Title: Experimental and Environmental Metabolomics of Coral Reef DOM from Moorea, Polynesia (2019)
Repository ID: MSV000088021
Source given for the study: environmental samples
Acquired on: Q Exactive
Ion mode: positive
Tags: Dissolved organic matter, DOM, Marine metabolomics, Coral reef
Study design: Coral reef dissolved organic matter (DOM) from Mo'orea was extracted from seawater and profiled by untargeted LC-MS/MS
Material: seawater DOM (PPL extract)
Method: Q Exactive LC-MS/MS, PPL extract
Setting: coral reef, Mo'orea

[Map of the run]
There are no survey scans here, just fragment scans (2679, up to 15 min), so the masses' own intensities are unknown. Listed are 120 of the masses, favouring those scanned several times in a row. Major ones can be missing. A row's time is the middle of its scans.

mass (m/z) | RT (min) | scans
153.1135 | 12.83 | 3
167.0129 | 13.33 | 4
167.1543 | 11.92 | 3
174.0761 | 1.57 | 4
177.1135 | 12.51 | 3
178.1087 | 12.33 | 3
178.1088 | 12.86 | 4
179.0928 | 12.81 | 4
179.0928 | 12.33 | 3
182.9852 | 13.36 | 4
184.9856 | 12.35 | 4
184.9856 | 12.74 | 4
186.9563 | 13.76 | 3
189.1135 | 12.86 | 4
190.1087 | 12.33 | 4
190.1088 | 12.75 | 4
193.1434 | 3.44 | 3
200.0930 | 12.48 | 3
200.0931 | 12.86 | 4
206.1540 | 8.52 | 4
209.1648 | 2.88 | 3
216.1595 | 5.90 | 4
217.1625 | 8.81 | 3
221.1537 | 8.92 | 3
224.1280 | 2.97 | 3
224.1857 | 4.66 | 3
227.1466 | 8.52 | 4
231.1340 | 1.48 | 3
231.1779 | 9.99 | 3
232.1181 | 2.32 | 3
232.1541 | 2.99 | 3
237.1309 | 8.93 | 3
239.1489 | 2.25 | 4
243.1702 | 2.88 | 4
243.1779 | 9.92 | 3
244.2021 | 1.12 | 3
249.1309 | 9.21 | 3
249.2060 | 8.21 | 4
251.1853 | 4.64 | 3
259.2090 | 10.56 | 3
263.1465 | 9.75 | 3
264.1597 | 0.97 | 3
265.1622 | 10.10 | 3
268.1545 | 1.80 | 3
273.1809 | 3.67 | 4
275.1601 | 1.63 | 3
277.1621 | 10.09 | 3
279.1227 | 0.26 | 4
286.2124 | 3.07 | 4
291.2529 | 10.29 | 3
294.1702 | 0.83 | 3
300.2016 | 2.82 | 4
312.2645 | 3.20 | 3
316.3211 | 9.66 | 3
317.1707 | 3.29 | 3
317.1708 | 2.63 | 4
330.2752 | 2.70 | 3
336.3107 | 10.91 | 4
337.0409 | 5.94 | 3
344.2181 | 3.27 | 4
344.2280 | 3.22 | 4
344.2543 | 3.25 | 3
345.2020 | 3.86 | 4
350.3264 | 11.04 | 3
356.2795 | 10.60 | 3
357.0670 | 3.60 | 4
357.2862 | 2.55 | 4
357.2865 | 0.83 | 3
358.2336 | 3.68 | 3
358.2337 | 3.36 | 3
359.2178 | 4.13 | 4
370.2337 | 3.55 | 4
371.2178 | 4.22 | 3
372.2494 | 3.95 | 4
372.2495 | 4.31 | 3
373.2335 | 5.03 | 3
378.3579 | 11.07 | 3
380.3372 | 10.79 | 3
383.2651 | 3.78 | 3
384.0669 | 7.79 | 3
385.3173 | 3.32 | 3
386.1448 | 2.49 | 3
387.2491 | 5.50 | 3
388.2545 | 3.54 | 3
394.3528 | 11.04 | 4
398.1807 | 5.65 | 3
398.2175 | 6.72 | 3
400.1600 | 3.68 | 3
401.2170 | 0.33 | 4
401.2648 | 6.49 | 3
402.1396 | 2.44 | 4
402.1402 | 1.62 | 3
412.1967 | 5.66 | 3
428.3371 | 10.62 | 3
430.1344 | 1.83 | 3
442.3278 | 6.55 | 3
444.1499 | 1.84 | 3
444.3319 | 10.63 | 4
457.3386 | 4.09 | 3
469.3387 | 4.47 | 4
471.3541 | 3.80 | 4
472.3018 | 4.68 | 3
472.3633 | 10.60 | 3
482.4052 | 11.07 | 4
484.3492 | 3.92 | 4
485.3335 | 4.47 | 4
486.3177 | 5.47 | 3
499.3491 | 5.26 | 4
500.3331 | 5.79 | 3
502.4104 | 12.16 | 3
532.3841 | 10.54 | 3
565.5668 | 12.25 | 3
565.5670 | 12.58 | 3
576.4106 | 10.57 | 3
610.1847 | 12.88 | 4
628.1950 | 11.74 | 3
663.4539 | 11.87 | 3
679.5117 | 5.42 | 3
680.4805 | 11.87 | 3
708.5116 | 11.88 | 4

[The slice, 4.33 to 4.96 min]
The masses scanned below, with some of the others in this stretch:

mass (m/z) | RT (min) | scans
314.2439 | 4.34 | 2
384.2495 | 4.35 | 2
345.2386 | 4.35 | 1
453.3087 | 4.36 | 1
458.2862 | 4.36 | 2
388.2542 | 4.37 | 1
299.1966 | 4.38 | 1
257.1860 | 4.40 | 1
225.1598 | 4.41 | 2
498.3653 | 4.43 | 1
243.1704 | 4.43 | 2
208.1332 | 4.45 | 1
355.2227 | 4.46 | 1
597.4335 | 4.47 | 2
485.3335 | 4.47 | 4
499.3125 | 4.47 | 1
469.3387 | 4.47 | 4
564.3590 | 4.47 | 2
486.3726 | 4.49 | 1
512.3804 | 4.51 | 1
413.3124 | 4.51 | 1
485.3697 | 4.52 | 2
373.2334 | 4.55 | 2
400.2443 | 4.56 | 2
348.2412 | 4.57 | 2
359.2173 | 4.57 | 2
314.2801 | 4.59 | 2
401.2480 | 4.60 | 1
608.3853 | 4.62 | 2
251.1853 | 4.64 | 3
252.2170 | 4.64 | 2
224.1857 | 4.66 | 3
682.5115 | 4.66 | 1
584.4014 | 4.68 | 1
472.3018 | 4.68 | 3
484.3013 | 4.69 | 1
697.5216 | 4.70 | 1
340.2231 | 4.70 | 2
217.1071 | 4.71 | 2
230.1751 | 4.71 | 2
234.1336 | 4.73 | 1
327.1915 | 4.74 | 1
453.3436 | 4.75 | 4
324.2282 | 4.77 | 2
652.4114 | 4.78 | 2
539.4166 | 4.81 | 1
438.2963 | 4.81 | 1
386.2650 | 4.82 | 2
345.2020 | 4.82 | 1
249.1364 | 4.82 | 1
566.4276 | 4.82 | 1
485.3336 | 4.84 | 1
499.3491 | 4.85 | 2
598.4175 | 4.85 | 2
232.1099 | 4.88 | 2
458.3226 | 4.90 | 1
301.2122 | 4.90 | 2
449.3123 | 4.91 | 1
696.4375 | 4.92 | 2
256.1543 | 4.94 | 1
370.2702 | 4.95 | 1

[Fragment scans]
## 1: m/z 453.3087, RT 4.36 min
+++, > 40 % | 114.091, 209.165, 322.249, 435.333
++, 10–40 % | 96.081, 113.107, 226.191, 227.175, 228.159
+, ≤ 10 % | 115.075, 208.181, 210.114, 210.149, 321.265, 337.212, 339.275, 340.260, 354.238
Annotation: Best ion formula, uncertain: C23H41N4O5+. This scan alone may not settle the call.
Assigned peaks:
  96.081 = C6H10N+
  113.107 = C6H13N2+
  114.091 = C6H12NO+
  209.165 = C12H21N2O+
  210.149 = C12H20NO2+
  226.191 = C12H24N3O+
  227.175 = C12H23N2O2+
  228.159 = C12H22NO3+
  322.249 = C18H32N3O2+
  339.275 = C18H35N4O2+
  340.260 = C18H34N3O3+

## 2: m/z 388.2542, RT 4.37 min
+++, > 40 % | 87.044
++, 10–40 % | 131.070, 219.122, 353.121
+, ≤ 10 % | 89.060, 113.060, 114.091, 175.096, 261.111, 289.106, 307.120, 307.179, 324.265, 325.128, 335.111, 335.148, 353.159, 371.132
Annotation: Tentatively Octaethylene glycol, OCCOCCOCCOCCOCCOCCOCCOCCO (C16H34O9, [M+NH4]+).
Possible structures for C16H34O9 [M+NH4]+ (probability):
  0.56 Octaethylene glycol, OCCOCCOCCOCCOCCOCCOCCOCCO
  0.44 other
Assigned peaks:
  87.044 = C4H7O2+
  89.060 = C4H9O2+
  113.060 = C6H9O2+
  131.070 = C6H11O3+
  175.096 = C8H15O4+

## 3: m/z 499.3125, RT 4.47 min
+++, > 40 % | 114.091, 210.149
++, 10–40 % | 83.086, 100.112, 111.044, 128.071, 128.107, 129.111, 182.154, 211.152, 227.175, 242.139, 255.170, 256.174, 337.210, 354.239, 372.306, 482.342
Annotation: Best ion formula, uncertain: C24H43N4O7+. Another ion of the same compound would help confirm this.
Assigned peaks:
  83.086 = C6H11+
  100.112 = C6H14N+
  111.044 = C6H7O2+
  114.091 = C6H12NO+
  128.071 = C6H10NO2+
  128.107 = C7H14NO+
  182.154 = C11H20NO+
  210.149 = C12H20NO2+
  227.175 = C12H23N2O2+
  242.139 = C12H20NO4+
  255.170 = C13H23N2O3+
  354.239 = C18H32N3O4+

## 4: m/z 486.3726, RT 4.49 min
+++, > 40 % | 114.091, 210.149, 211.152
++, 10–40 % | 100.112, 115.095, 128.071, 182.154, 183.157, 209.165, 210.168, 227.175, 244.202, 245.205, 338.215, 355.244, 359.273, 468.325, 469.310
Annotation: Ion C25H49N4O5+, likely [M+H]+ of C25H48N4O5; structure open. The selected precursor is its M+1 isotope peak.

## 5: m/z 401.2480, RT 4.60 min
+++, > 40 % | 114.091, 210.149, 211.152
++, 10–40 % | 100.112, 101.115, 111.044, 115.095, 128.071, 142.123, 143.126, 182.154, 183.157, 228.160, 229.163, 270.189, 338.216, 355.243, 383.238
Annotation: Mass differences fit H2O to 383.238, CH2O2 to 355.243. Low-mass fragments fit 142.123 C8H16NO+, 128.071 C6H10NO2+, 114.091 C6H12NO+, 111.044 C6H7O2+, 100.112 C6H14N+. Formula: undetermined. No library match.

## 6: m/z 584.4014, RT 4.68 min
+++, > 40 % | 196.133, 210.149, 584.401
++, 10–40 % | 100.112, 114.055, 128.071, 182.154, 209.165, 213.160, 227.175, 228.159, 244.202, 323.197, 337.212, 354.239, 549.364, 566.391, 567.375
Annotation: Ion C29H54N5O7+, likely [M+H]+ of C29H53N5O7; structure open.
Assigned peaks:
  100.112 = C6H14N+
  114.055 = C5H8NO2+
  128.071 = C6H10NO2+
  182.154 = C11H20NO+
  196.133 = C11H18NO2+
  209.165 = C12H21N2O+
  210.149 = C12H20NO2+
  213.160 = C11H21N2O2+
  227.175 = C12H23N2O2+
  228.159 = C12H22NO3+
  244.202 = C12H26N3O2+
  323.197 = C17H27N2O4+
  337.212 = C18H29N2O4+
  354.239 = C18H32N3O4+
  549.364 = C29H49N4O6+ (H2O + NH3 lost)
  566.391 = C29H52N5O6+ (H2O lost)
  567.375 = C29H51N4O7+ (NH3 lost)
  584.401 = C29H54N5O7+ precursor

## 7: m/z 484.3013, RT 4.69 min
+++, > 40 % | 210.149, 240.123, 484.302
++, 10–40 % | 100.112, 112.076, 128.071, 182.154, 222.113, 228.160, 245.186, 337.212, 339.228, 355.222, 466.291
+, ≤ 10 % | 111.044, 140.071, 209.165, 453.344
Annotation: Best ion formula, uncertain: C24H42N3O7+.
Assigned peaks:
  100.112 = C6H14N+
  111.044 = C6H7O2+
  112.076 = C6H10NO+
  128.071 = C6H10NO2+
  140.071 = C7H10NO2+
  182.154 = C11H20NO+
  209.165 = C12H21N2O+
  210.149 = C12H20NO2+
  222.113 = C12H16NO3+
  228.160 = C12H22NO3+
  240.123 = C12H18NO4+
  245.186 = C12H25N2O3+
  337.212 = C18H29N2O4+
  339.228 = C18H31N2O4+
  355.222 = C18H31N2O5+
  466.291 = C24H40N3O6+ (H2O lost)
  484.302 = C24H42N3O7+ precursor

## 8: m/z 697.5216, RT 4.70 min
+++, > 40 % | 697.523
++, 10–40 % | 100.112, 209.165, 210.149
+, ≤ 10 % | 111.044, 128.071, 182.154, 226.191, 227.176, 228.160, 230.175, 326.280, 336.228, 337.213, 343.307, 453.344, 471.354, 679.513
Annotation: Tentatively NCCCCCCNC(=O)CCCCC(=O)NCCCCCCNC(=O)CCCCC(=O)NCCCCCCNC(=O)CCCCC(=O)O (C36H68N6O7, [M+H]+).
Possible structures for C36H68N6O7 [M+H]+ (probability):
  0.68 NCCCCCCNC(=O)CCCCC(=O)NCCCCCCNC(=O)CCCCC(=O)NCCCCCCNC(=O)CCCCC(=O)O
  0.32 other
Assigned peaks:
  100.112 = C6H14N+
  111.044 = C6H7O2+
  128.071 = C6H10NO2+
  182.154 = C11H20NO+
  209.165 = C12H21N2O+
  210.149 = C12H20NO2+
  226.191 = C12H24N3O+
  227.176 = C12H23N2O2+
  228.160 = C12H22NO3+
  230.175 = C12H24NO3+
  326.280 = C18H36N3O2+
  336.228 = C18H30N3O3+
  337.213 = C18H29N2O4+
  343.307 = C18H39N4O2+
  453.344 = C24H45N4O4+
  471.354 = C24H47N4O5+
  679.513 = C36H67N6O6+ (H2O lost)
  697.523 = C36H69N6O7+ precursor

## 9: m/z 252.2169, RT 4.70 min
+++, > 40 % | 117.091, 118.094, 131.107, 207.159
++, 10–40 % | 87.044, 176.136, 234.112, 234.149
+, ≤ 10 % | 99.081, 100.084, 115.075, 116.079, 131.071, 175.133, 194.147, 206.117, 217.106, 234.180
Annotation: Ion C12H30NO4+, likely [M+NH4]+ of C12H26O4; structure open.
Assigned peaks:
  87.044 = C4H7O2+
  99.081 = C6H11O+
  115.075 = C6H11O2+
  117.091 = C6H13O2+
  131.071 = C6H11O3+
  131.107 = C7H15O2+
  175.133 = C9H19O3+
  207.159 = C10H23O4+ (C2H7N lost)

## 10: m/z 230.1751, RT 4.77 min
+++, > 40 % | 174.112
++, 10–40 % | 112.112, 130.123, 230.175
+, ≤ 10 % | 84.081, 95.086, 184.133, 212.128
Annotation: [M+H]+ of C12H23NO3, probably Icaridin, CCC(C)OC(=O)N1CCCCC1CCO. Likely class: Piperidines.
Possible structures for C12H23NO3 [M+H]+ (probability):
  0.81 Icaridin, CCC(C)OC(=O)N1CCCCC1CCO
  0.19 other
Assigned peaks:
  112.112 = C7H14N+
  130.123 = C7H16NO+
  174.112 = C8H16NO3+ (C4H8 lost)
  230.175 = C12H24NO3+ precursor

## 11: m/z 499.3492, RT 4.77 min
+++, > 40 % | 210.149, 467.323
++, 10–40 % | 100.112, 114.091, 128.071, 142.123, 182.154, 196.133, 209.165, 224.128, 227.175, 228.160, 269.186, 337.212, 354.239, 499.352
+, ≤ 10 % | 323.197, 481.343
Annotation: Ion C25H47N4O6+, likely [M+H]+ of C25H46N4O6; structure open.
Assigned peaks:
  100.112 = C6H14N+
  114.091 = C6H12NO+
  128.071 = C6H10NO2+
  142.123 = C8H16NO+
  182.154 = C11H20NO+
  196.133 = C11H18NO2+
  209.165 = C12H21N2O+
  210.149 = C12H20NO2+
  224.128 = C12H18NO3+
  227.175 = C12H23N2O2+
  228.160 = C12H22NO3+
  269.186 = C14H25N2O3+
  323.197 = C17H27N2O4+
  337.212 = C18H29N2O4+
  354.239 = C18H32N3O4+
  467.323 = C24H43N4O5+ (CH4O lost)
  499.352 = C25H47N4O6+ precursor

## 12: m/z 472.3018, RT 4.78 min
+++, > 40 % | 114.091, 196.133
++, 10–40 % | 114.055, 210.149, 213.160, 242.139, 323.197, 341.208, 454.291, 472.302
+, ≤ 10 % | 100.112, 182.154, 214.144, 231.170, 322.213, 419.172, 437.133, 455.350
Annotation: Ion C23H42N3O7+, likely [M+H]+ of C23H41N3O7; structure open.
Assigned peaks:
  100.112 = C6H14N+
  114.055 = C5H8NO2+
  114.091 = C6H12NO+
  182.154 = C11H20NO+
  196.133 = C11H18NO2+
  210.149 = C12H20NO2+
  213.160 = C11H21N2O2+
  214.144 = C11H20NO3+
  231.170 = C11H23N2O3+
  242.139 = C12H20NO4+
  322.213 = C17H28N3O3+
  323.197 = C17H27N2O4+
  341.208 = C17H29N2O5+
  454.291 = C23H40N3O6+ (H2O lost)
  472.302 = C23H42N3O7+ precursor

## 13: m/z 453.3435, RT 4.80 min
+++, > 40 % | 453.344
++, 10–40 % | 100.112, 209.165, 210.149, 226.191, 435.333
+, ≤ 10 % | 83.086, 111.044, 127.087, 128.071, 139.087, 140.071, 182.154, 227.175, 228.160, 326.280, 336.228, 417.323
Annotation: Ion formula C24H45N4O4+; adduct and structure open. Likely class: Lactams.
Assigned peaks:
  83.086 = C6H11+
  100.112 = C6H14N+
  111.044 = C6H7O2+
  127.087 = C6H11N2O+
  128.071 = C6H10NO2+
  139.087 = C7H11N2O+
  140.071 = C7H10NO2+
  182.154 = C11H20NO+
  209.165 = C12H21N2O+
  210.149 = C12H20NO2+
  226.191 = C12H24N3O+
  227.175 = C12H23N2O2+
  228.160 = C12H22NO3+
  326.280 = C18H36N3O2+
  336.228 = C18H30N3O3+
  417.323 = C24H41N4O2+ (2 H2O lost)
  435.333 = C24H43N4O3+ (H2O lost)
  453.344 = C24H45N4O4+ precursor

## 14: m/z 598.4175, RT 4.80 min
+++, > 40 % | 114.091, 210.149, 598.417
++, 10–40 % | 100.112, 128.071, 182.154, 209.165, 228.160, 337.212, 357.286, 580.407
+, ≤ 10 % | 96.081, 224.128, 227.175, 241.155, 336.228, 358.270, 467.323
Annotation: Ion C30H56N5O7+, likely [M+H]+ of C30H55N5O7; structure open. Likely class: Fatty Acyls.
Assigned peaks:
  96.081 = C6H10N+
  100.112 = C6H14N+
  114.091 = C6H12NO+
  128.071 = C6H10NO2+
  182.154 = C11H20NO+
  209.165 = C12H21N2O+
  210.149 = C12H20NO2+
  224.128 = C12H18NO3+
  227.175 = C12H23N2O2+
  228.160 = C12H22NO3+
  241.155 = C12H21N2O3+
  336.228 = C18H30N3O3+
  337.212 = C18H29N2O4+
  357.286 = C18H37N4O3+
  358.270 = C18H36N3O4+
  467.323 = C24H43N4O5+
  580.407 = C30H54N5O6+ (H2O lost)
  598.417 = C30H56N5O7+ precursor

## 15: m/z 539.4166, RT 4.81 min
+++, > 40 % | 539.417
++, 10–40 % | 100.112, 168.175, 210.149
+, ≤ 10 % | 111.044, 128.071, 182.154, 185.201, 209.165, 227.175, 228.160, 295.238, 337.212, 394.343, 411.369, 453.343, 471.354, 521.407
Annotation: Ion formula C29H55N4O5+; adduct and structure open.
Assigned peaks:
  100.112 = C6H14N+
  111.044 = C6H7O2+
  128.071 = C6H10NO2+
  168.175 = C11H22N+
  182.154 = C11H20NO+
  185.201 = C11H25N2+
  209.165 = C12H21N2O+
  210.149 = C12H20NO2+
  227.175 = C12H23N2O2+
  228.160 = C12H22NO3+
  295.238 = C17H31N2O2+
  337.212 = C18H29N2O4+
  394.343 = C23H44N3O2+
  411.369 = C23H47N4O2+
  453.343 = C24H45N4O4+ (C5H10O lost)
  471.354 = C24H47N4O5+ (C5H8 lost)
  521.407 = C29H53N4O4+ (H2O lost)
  539.417 = C29H55N4O5+ precursor

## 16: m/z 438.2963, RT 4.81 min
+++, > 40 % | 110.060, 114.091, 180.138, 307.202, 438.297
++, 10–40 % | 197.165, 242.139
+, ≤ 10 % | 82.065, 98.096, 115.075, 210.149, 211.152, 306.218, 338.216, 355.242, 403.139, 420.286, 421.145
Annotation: Ion formula C23H40N3O5+; adduct and structure open.
Assigned peaks:
  82.065 = C5H8N+
  110.060 = C6H8NO+
  114.091 = C6H12NO+
  180.138 = C11H18NO+
  197.165 = C11H21N2O+
  210.149 = C12H20NO2+
  242.139 = C12H20NO4+
  306.218 = C17H28N3O2+
  307.202 = C17H27N2O3+
  420.286 = C23H38N3O4+ (H2O lost)
  438.297 = C23H40N3O5+ precursor

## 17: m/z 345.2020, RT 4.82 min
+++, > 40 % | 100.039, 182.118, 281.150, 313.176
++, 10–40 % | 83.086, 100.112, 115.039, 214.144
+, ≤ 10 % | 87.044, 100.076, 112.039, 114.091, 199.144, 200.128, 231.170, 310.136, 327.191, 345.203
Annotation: [M+H]+ of C16H28N2O6, probably COC(=O)CCC(=O)NCCCCCCNC(=O)CCC(=O)OC.
Possible structures for C16H28N2O6 [M+H]+ (probability):
  0.71 COC(=O)CCC(=O)NCCCCCCNC(=O)CCC(=O)OC
  0.29 other
Assigned peaks:
  83.086 = C6H11+
  100.039 = C4H6NO2+
  100.112 = C6H14N+
  115.039 = C5H7O3+
  182.118 = C10H16NO2+
  199.144 = C10H19N2O2+
  200.128 = C10H18NO3+
  214.144 = C11H20NO3+
  231.170 = C11H23N2O3+
  281.150 = C14H21N2O4+
  313.176 = C15H25N2O5+ (CH4O lost)
  345.203 = C16H29N2O6+ precursor

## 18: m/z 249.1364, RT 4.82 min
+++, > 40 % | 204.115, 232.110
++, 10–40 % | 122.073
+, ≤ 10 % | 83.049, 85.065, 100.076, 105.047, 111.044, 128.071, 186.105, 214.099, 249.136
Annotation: Ion C11H22ClN2O2+, likely [M+H]+ of C11H21ClN2O2; structure open.
Possible structures for C11H21ClN2O2 [M+H]+ (probability):
  0.21 NC(=O)CCCCC(=O)NCCCCCCl (in silico)
  0.79 other
Assigned peaks:
  100.076 = C5H10NO+
  111.044 = C6H7O2+
  122.073 = C5H13ClN+
  128.071 = C6H10NO2+
  204.115 = C10H19ClNO+ (CH3NO lost)
  232.110 = C11H19ClNO2+ (NH3 lost)
  249.136 = C11H22ClN2O2+ precursor

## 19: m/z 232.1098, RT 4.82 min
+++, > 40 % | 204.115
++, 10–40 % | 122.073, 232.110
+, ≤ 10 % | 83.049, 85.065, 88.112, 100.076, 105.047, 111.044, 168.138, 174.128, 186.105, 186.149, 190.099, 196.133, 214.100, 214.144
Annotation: Appears at about the same time as scan 18, and the two masses fit one molecule, C11H21ClN2O2, as [M+H]+ there and [M+H-NH3]+ here. That would make the ion C11H19ClNO2+.
Assigned peaks:
  88.112 = C5H14N+
  105.047 = C5H10Cl+
  122.073 = C5H13ClN+
  186.105 = C10H17ClN+ (CH2O2 lost)
  204.115 = C10H19ClNO+ (CO lost)
  232.110 = C11H19ClNO2+ precursor

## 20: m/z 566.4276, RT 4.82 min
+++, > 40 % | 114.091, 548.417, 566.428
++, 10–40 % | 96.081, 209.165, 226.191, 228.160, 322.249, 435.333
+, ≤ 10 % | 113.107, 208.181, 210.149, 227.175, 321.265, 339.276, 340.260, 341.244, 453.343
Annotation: Tentatively O=C1CCCCCNC(=O)CCCCCNC(=O)CCCCCNC(=O)CCCCCNC(=O)CCCCCN1 (C30H55N5O5, [M+H]+).
Possible structures for C30H55N5O5 [M+H]+ (probability):
  0.58 O=C1CCCCCNC(=O)CCCCCNC(=O)CCCCCNC(=O)CCCCCNC(=O)CCCCCN1
  0.42 other
Assigned peaks:
  96.081 = C6H10N+
  113.107 = C6H13N2+
  114.091 = C6H12NO+
  208.181 = C12H22N3+
  209.165 = C12H21N2O+
  210.149 = C12H20NO2+
  226.191 = C12H24N3O+
  227.175 = C12H23N2O2+
  228.160 = C12H22NO3+
  321.265 = C18H33N4O+
  322.249 = C18H32N3O2+
  339.276 = C18H35N4O2+
  340.260 = C18H34N3O3+
  341.244 = C18H33N2O4+
  435.333 = C24H43N4O3+
  453.343 = C24H45N4O4+
  548.417 = C30H54N5O4+ (H2O lost)
  566.428 = C30H56N5O5+ precursor

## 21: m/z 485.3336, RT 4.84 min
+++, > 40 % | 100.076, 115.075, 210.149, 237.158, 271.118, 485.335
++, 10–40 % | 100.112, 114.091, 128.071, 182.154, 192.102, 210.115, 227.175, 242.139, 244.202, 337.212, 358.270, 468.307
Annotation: Ion C24H45N4O6+, likely [M+H]+ of C24H44N4O6; structure open.
Assigned peaks:
  100.076 = C5H10NO+
  100.112 = C6H14N+
  114.091 = C6H12NO+
  115.075 = C6H11O2+
  128.071 = C6H10NO2+
  182.154 = C11H20NO+
  192.102 = C11H14NO2+
  210.115 = C14H14N2+•
  210.149 = C12H20NO2+
  227.175 = C12H23N2O2+
  242.139 = C12H20NO4+
  244.202 = C12H26N3O2+
  271.118 = C13H19O6+
  337.212 = C18H29N2O4+
  358.270 = C18H36N3O4+
  468.307 = C24H42N3O6+ (NH3 lost)
  485.335 = C24H45N4O6+ precursor

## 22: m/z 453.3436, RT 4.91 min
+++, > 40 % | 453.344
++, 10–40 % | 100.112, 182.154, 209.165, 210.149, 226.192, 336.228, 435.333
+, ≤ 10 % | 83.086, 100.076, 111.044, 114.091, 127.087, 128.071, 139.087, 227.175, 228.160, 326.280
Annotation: Ion formula C24H45N4O4+; adduct and structure open. Likely class: Lactams.
Assigned peaks:
  83.086 = C6H11+
  100.076 = C5H10NO+
  100.112 = C6H14N+
  111.044 = C6H7O2+
  114.091 = C6H12NO+
  127.087 = C6H11N2O+
  128.071 = C6H10NO2+
  139.087 = C7H11N2O+
  182.154 = C11H20NO+
  209.165 = C12H21N2O+
  210.149 = C12H20NO2+
  226.192 = C12H24N3O+
  227.175 = C12H23N2O2+
  228.160 = C12H22NO3+
  326.280 = C18H36N3O2+
  336.228 = C18H30N3O3+
  435.333 = C24H43N4O3+ (H2O lost)
  453.344 = C24H45N4O4+ precursor

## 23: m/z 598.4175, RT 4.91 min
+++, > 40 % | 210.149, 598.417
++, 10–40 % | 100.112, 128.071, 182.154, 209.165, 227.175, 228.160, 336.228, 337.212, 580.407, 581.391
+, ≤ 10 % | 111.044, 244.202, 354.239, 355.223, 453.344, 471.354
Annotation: Ion C30H56N5O7+, likely [M+H]+ of C30H55N5O7; structure open. Likely class: Fatty Acyls.
Assigned peaks:
  100.112 = C6H14N+
  111.044 = C6H7O2+
  128.071 = C6H10NO2+
  182.154 = C11H20NO+
  209.165 = C12H21N2O+
  210.149 = C12H20NO2+
  227.175 = C12H23N2O2+
  228.160 = C12H22NO3+
  244.202 = C12H26N3O2+
  336.228 = C18H30N3O3+
  337.212 = C18H29N2O4+
  354.239 = C18H32N3O4+
  355.223 = C18H31N2O5+
  453.344 = C24H45N4O4+
  471.354 = C24H47N4O5+
  580.407 = C30H54N5O6+ (H2O lost)
  581.391 = C30H53N4O7+ (NH3 lost)
  598.417 = C30H56N5O7+ precursor

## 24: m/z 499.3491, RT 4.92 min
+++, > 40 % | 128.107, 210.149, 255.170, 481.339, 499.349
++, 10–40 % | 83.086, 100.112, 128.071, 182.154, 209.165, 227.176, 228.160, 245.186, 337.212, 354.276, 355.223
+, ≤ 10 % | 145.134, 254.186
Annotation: Ion C25H47N4O6+, likely [M+H]+ of C25H46N4O6; structure open. Likely class: Carboxylic acids and derivatives.
Assigned peaks:
  83.086 = C6H11+
  100.112 = C6H14N+
  128.071 = C6H10NO2+
  128.107 = C7H14NO+
  145.134 = C7H17N2O+
  182.154 = C11H20NO+
  209.165 = C12H21N2O+
  210.149 = C12H20NO2+
  227.176 = C12H23N2O2+
  228.160 = C12H22NO3+
  245.186 = C12H25N2O3+
  254.186 = C13H24N3O2+
  255.170 = C13H23N2O3+
  337.212 = C18H29N2O4+
  354.276 = C19H36N3O3+
  355.223 = C18H31N2O5+
  481.339 = C25H45N4O5+ (H2O lost)
  499.349 = C25H47N4O6+ precursor

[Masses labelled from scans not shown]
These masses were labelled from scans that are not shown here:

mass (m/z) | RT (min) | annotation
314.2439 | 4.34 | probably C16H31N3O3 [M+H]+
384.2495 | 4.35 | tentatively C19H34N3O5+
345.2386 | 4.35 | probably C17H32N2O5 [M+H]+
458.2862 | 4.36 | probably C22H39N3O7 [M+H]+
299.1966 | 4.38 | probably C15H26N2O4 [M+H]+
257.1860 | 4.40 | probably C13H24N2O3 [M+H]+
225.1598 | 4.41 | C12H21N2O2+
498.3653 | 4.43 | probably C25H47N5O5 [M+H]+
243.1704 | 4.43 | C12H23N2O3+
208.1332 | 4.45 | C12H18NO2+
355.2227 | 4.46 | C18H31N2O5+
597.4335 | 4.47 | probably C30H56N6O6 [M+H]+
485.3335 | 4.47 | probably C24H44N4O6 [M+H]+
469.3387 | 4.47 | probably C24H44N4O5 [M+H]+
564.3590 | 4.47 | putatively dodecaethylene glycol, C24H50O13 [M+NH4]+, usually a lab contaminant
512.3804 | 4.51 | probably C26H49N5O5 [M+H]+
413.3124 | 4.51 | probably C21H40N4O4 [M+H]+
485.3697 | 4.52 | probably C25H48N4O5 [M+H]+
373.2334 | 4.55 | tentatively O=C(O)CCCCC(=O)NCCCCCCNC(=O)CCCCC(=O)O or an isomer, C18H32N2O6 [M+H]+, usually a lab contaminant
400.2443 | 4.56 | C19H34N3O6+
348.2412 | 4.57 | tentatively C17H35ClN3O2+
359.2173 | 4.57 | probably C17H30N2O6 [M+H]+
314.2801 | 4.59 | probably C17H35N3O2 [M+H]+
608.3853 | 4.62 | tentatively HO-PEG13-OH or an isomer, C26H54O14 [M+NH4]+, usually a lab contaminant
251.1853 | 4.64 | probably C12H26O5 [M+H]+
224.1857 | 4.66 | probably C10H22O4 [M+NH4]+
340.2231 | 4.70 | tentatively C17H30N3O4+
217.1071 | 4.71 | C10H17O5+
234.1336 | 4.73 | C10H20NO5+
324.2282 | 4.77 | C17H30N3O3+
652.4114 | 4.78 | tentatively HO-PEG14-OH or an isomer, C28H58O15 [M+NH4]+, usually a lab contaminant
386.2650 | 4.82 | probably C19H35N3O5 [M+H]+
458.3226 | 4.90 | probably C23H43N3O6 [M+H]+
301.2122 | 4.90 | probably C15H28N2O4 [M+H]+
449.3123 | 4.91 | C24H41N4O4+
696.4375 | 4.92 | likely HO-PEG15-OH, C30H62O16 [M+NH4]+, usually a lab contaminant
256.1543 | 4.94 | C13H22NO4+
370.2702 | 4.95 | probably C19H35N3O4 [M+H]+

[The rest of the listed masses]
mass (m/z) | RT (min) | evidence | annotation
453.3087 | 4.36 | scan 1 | tentatively C23H41N4O5+
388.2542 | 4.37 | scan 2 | tentatively Octaethylene glycol, C16H34O9 [M+NH4]+, usually a lab contaminant
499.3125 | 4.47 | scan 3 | tentatively C24H43N4O7+
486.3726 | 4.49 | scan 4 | perhaps an isotope peak of C25H49N4O5+
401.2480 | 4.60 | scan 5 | unlabelled
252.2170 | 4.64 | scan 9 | probably C12H26O4 [M+NH4]+
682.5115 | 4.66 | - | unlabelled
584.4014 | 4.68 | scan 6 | probably C29H53N5O7 [M+H]+
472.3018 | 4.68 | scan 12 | probably C23H41N3O7 [M+H]+
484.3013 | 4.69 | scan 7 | tentatively C24H42N3O7+
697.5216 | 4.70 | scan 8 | tentatively NCCCCCCNC(=O)CCCCC(=O)NCCCCCCNC(=O)CCCCC(=O)NCCCCCCNC(=O)CCCCC(=O)O, C36H68N6O7 [M+H]+, usually a lab contaminant
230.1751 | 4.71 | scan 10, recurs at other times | likely Icaridin, C12H23NO3 [M+H]+ (perhaps background, or a peak's tail)
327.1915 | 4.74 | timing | probably [M+H-H2O]+ of the molecule that gives 345.2020 (likely COC(=O)CCC(=O)NCCCCCCNC(=O)CCC(=O)OC), usually a lab contaminant
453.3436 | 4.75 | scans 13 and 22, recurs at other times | C24H45N4O4+ (perhaps background, or a peak's tail)
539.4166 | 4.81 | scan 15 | C29H55N4O5+
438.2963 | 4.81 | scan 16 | C23H40N3O5+
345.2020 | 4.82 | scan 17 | likely COC(=O)CCC(=O)NCCCCCCNC(=O)CCC(=O)OC, C16H28N2O6 [M+H]+, usually a lab contaminant
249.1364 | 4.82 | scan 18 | probably C11H21ClN2O2 [M+H]+
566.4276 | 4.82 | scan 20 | tentatively O=C1CCCCCNC(=O)CCCCCNC(=O)CCCCCNC(=O)CCCCCNC(=O)CCCCCN1, C30H55N5O5 [M+H]+, usually a lab contaminant
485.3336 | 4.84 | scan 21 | probably C24H44N4O6 [M+H]+
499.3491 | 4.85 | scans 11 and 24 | probably C25H46N4O6 [M+H]+
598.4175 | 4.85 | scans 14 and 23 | probably C30H55N5O7 [M+H]+
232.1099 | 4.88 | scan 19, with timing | probably [M+H-NH3]+ of the molecule that gives 249.1364 (C11H21ClN2O2)

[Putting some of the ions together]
- At 4.82 min, 2 masses probably come from one molecule, likely COC(=O)CCC(=O)NCCCCCCNC(=O)CCC(=O)OC (C16H28N2O6), usually a lab contaminant: 345.2020 [M+H]+ and 327.1915 [M+H-H2O]+.
- At 4.82 min, 2 masses probably come from one molecule, C11H21ClN2O2: 249.1364 [M+H]+ and 232.1099 [M+H-NH3]+.